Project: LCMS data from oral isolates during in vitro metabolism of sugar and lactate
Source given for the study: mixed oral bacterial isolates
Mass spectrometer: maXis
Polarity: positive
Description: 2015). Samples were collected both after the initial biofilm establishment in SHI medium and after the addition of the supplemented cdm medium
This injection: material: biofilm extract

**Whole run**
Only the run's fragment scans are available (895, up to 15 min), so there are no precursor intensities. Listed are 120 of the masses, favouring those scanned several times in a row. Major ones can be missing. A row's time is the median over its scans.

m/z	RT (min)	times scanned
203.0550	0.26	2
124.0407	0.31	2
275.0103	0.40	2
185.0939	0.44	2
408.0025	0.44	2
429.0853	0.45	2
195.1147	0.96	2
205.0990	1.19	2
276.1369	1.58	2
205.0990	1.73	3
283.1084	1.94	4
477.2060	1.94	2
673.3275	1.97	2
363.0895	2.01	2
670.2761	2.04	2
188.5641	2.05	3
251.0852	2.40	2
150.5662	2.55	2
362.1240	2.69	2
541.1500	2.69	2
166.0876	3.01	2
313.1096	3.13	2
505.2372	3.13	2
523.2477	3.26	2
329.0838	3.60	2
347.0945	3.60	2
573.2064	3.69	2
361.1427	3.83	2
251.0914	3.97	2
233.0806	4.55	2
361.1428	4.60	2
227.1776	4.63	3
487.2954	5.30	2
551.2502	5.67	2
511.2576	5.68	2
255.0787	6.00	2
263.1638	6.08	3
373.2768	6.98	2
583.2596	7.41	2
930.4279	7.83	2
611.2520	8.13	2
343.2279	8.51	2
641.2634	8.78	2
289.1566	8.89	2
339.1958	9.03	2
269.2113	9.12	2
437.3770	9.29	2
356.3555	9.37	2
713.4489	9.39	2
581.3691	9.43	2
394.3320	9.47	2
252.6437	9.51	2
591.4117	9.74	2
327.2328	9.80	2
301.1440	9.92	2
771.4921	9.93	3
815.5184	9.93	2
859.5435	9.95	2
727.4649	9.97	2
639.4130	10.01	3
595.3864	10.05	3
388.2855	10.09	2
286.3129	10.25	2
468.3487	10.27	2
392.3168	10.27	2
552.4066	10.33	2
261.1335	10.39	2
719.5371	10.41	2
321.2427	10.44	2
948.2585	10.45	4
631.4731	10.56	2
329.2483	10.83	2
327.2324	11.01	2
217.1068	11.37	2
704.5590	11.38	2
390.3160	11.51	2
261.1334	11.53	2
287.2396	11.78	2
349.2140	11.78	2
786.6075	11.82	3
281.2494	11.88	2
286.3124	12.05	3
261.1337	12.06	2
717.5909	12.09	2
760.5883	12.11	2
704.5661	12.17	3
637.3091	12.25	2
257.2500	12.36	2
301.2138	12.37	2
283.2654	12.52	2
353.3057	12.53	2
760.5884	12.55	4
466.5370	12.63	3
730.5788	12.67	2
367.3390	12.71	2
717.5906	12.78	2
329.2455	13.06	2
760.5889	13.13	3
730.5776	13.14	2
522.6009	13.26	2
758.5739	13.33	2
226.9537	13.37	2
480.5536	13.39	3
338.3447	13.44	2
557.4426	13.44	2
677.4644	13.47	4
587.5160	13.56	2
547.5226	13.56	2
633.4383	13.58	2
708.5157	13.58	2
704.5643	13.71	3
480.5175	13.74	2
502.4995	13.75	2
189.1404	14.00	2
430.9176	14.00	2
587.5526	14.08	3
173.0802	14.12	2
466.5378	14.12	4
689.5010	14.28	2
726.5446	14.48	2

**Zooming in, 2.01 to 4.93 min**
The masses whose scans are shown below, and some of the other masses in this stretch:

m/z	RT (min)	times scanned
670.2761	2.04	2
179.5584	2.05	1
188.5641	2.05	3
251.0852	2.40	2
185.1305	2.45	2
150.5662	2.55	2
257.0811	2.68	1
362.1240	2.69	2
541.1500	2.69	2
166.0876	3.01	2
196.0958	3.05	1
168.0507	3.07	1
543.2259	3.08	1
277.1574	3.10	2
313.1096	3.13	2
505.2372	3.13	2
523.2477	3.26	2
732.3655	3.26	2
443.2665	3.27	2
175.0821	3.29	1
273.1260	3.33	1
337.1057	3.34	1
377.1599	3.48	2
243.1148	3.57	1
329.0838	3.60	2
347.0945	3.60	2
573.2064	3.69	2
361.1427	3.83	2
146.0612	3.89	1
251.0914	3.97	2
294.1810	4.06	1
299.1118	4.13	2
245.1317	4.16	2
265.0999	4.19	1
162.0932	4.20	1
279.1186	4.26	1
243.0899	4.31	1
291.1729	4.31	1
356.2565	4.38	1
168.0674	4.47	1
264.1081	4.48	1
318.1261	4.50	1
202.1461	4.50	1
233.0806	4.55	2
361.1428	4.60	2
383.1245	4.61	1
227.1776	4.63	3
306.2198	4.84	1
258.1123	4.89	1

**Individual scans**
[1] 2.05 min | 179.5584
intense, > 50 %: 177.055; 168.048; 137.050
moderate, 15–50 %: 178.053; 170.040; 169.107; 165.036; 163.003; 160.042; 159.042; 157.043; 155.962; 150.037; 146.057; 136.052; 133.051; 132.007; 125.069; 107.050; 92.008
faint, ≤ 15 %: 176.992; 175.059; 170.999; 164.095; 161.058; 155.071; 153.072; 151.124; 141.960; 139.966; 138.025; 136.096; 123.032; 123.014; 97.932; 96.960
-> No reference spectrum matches. No confident formula.

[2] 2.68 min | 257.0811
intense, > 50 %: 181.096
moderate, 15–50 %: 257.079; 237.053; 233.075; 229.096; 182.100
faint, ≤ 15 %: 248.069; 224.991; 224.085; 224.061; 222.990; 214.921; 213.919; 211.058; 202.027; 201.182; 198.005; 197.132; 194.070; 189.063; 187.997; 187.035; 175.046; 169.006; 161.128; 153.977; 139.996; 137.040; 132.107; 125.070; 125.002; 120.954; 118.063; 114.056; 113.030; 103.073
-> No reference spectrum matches. No confident formula. Neutral losses: C3H9N to 198.005. Fragments with one fitting formula: 114.056 C5H8NO2+.

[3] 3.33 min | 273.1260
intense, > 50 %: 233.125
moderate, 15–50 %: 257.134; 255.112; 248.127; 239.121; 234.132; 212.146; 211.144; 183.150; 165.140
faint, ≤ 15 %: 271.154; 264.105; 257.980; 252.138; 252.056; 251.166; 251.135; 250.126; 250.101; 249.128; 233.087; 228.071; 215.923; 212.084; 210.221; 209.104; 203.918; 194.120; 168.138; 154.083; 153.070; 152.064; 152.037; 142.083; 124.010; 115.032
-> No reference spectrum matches. No confident formula. Neutral losses: H2O to 255.112. Fragments with one fitting formula: 165.140 C10H17N2+.

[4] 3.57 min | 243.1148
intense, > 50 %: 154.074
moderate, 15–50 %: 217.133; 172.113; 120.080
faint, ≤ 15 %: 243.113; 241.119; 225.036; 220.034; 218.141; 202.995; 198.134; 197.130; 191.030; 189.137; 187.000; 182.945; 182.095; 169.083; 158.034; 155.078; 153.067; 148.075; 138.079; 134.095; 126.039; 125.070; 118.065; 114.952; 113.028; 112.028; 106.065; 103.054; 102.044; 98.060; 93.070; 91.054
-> Ion formula probably C14H15N2O2+. Confidence 0.69.
Peak formulas, by exact mass:
- 91.054: C7H7+
- 93.070: C7H9+
- 98.060: C5H8NO+
- 103.054: C8H7+
- 106.065: C7H8N+
- 118.065: C8H8N+
- 120.080: C8H10N+
- 125.070: C6H9N2O+
- 134.095: C9H12N+
- 148.075: C9H10NO+
- 153.067: C7H9N2O2+
- 172.113: C12H14N+
- 182.095: C13H12N+
- 243.113: C14H15N2O2+ precursor

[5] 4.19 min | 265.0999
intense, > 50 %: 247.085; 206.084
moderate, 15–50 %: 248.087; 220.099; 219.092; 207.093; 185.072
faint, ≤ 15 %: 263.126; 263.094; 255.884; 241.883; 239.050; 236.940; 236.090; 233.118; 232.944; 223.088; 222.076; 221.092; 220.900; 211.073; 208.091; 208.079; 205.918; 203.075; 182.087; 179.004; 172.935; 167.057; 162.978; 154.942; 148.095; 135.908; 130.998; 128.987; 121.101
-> Ion formula probably C16H13N2O2+. Confidence 0.65.
Peak formulas, by exact mass:
- 185.072: C11H9N2O+
- 207.093: C14H11N2+
- 211.073: C14H11O2+
- 219.092: C15H11N2+
- 223.088: C14H11N2O+
- 247.085: C16H11N2O+
Possible structures for C16H12N2O2 [M+H]+ (probability):
- 46% Perlolyrine, OCc1ccc(-c2nccc3c2[nH]c2ccccc23)o1
- 54% not listed

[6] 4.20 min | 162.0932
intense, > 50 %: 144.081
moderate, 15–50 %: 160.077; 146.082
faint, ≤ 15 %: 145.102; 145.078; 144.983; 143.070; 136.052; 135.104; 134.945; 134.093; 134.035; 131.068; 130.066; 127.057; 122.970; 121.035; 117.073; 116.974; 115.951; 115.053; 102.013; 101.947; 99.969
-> Likely formula C10H11NO ([M+H]+, ion C10H12NO+).

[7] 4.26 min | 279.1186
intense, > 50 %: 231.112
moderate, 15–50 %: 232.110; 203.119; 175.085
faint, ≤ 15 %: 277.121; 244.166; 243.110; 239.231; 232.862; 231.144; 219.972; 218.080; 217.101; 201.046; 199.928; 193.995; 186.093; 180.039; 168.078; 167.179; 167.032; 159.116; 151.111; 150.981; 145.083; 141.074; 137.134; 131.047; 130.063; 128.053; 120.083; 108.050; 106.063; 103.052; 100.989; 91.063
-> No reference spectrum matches. No confident formula. Neutral losses: CH4S to 231.112. Fragments with one fitting formula: 137.134 C10H17+.

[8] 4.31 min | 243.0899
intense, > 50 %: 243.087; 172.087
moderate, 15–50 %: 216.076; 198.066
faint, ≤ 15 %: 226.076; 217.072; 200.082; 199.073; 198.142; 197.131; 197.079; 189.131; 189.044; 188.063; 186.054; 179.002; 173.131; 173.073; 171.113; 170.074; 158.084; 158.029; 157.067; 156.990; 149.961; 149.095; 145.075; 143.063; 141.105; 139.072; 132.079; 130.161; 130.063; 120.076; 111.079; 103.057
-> [M+H]+ of C12H10N4O2; best candidate, uncertain: lumichrome, Cc1cc2nc3[nH]c(=O)[nH]c(=O)c3nc2cc1C. Confidence 0.62. Class: Pteridines and derivatives.
Peak formulas, by exact mass:
- 130.063: C9H8N+
- 132.079: C9H10N+
- 145.075: C9H9N2+
- 172.087: C10H10N3+
- 186.054: C11H8NO2+
- 198.066: C11H8N3O+
- 200.082: C11H10N3O+
- 216.076: C11H10N3O2+
- 217.072: C10H9N4O2+
- 243.087: C12H11N4O2+ precursor
Possible structures for C12H10N4O2 [M+H]+ (probability):
- 62% lumichrome, Cc1cc2nc3[nH]c(=O)[nH]c(=O)c3nc2cc1C
- 38% not listed

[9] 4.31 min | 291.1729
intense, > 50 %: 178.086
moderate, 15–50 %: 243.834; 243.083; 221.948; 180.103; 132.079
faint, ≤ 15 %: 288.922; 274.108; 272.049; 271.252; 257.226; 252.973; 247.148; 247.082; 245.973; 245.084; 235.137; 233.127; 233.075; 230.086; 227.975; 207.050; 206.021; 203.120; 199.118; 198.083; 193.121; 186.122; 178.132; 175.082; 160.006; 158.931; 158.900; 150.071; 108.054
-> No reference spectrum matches. Ranked ion formulas (unconfirmed): C16H23N2O3+, score 0.12.

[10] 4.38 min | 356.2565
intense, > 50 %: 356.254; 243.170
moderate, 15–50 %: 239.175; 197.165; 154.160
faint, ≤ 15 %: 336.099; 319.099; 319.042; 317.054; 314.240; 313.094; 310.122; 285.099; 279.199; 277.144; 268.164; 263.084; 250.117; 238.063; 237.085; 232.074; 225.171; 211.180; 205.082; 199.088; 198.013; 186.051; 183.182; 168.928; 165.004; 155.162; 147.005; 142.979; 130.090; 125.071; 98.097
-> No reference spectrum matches. Ranked ion formulas (unconfirmed): C18H34N3O4+, score 0.26. Fragments with one fitting formula: 154.160 C10H20N+, 98.097 C6H12N+.

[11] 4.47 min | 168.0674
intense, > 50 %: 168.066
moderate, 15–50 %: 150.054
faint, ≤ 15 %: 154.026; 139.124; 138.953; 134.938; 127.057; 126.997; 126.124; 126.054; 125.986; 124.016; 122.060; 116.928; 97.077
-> Likely formula C8H9NO3 ([M+H]+, ion C8H10NO3+).

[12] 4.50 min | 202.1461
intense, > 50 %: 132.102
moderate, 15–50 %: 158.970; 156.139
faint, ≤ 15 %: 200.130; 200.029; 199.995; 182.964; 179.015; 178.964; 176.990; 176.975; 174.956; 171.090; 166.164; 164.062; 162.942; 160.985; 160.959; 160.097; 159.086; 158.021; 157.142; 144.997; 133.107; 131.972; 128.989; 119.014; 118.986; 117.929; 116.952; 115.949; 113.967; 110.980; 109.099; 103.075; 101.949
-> Ion formula probably C10H20NO3+. Confidence 0.57.
Peak formulas, by exact mass:
- 103.075: C5H11O2+
- 109.099: C8H13+
- 132.102: C6H14NO2+
- 156.139: C9H18NO+
- 160.097: C7H14NO3+

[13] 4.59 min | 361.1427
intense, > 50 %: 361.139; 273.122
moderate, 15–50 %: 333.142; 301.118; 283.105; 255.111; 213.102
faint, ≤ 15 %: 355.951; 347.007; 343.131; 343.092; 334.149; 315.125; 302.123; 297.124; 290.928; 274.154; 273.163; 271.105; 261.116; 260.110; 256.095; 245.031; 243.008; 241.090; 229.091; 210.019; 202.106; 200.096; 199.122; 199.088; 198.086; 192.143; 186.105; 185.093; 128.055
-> Ion formula probably C18H21N2O6+. Confidence 0.59.
Peak formulas, by exact mass:
- 185.093: C8H13N2O3+
- 199.088: C12H11N2O+
- 199.122: C13H15N2+
- 202.106: C9H16NO4+
- 213.102: C13H13N2O+
- 255.111: C15H15N2O2+
- 256.095: C15H14NO3+
- 273.122: C15H17N2O3+
- 283.105: C16H15N2O3+
- 297.124: C17H17N2O3+
- 301.118: C16H17N2O4+
- 333.142: C17H21N2O5+
- 343.131: C18H19N2O5+
- 361.139: C18H21N2O6+ precursor
Possible structures for C18H20N2O6 [M+H]+ (probability):
- 13% O=C(O)CCN1CCC(=O)c2cc3c(cc21)N(CCC(=O)O)CCC3=O
- 87% not listed

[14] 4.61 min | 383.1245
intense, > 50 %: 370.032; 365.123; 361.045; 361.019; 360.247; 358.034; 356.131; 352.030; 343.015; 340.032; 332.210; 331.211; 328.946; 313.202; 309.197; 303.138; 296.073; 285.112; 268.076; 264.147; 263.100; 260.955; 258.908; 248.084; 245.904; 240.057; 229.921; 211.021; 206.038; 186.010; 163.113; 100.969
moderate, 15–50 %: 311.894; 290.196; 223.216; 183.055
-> Ion formula probably C18H20N2NaO6+. This ion alone may not settle the call.

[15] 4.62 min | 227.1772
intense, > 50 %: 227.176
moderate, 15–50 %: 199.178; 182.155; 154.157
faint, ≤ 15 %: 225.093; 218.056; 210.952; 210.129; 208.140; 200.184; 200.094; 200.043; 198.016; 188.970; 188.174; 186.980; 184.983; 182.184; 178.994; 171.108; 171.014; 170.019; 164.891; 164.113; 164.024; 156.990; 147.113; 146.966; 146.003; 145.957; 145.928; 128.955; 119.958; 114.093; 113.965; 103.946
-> Ion formula C12H23N2O2+; adduct and structure open. A better scan would help confirm this.

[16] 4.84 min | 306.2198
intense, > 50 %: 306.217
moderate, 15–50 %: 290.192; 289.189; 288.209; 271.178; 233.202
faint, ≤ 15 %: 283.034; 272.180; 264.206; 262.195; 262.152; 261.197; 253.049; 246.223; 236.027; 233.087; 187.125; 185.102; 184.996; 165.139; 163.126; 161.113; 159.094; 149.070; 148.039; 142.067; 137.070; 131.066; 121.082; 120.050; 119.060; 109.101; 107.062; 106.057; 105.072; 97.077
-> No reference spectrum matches. No confident formula. Neutral losses: H2O to 288.209, C2H2O to 264.206, CH3NO to 261.197. Fragments with one fitting formula: 165.139 C10H17N2+, 97.077 C5H9N2+.

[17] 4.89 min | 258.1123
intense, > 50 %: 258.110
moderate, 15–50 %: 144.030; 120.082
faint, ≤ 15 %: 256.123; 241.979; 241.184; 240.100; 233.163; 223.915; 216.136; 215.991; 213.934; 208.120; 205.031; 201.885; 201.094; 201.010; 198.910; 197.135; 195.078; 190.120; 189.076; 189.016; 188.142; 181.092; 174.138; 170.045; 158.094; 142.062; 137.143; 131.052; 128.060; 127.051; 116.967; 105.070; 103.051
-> Ion formula C13H17NNaO3+; adduct and structure open. This ion alone may not settle the call.

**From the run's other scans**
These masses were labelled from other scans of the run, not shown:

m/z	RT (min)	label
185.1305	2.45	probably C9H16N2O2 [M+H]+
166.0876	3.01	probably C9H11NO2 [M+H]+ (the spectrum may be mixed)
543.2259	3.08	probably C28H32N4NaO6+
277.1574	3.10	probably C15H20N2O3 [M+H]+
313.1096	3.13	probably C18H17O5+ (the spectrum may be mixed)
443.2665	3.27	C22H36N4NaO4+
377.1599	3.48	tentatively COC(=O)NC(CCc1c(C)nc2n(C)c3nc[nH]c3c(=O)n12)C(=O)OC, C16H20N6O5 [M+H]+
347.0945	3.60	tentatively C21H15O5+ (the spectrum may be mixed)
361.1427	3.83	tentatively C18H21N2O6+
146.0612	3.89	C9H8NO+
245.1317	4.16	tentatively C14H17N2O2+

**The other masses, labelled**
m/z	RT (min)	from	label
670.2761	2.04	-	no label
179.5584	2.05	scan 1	no label
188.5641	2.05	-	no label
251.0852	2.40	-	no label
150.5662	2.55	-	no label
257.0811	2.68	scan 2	no label
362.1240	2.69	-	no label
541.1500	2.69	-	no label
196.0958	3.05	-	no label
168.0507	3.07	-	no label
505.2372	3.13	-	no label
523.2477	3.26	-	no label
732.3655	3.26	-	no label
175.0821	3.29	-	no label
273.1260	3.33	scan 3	no label
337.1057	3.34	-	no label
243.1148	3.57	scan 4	tentatively C14H15N2O2+
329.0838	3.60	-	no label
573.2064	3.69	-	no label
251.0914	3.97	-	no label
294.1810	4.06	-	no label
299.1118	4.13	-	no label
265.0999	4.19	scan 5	tentatively C16H13N2O2+
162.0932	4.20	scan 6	probably C10H11NO [M+H]+
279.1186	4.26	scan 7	no label
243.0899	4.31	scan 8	tentatively lumichrome, C12H10N4O2 [M+H]+
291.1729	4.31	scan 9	no label
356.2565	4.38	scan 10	no label
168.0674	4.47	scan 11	probably C8H9NO3 [M+H]+
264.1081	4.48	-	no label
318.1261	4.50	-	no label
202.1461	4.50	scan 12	tentatively C10H20NO3+
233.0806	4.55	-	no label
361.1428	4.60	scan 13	tentatively C18H21N2O6+
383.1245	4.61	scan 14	tentatively C18H20N2NaO6+
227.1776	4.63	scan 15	probably C12H23N2O2+
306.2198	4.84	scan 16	no label
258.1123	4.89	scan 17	probably C13H17NNaO3+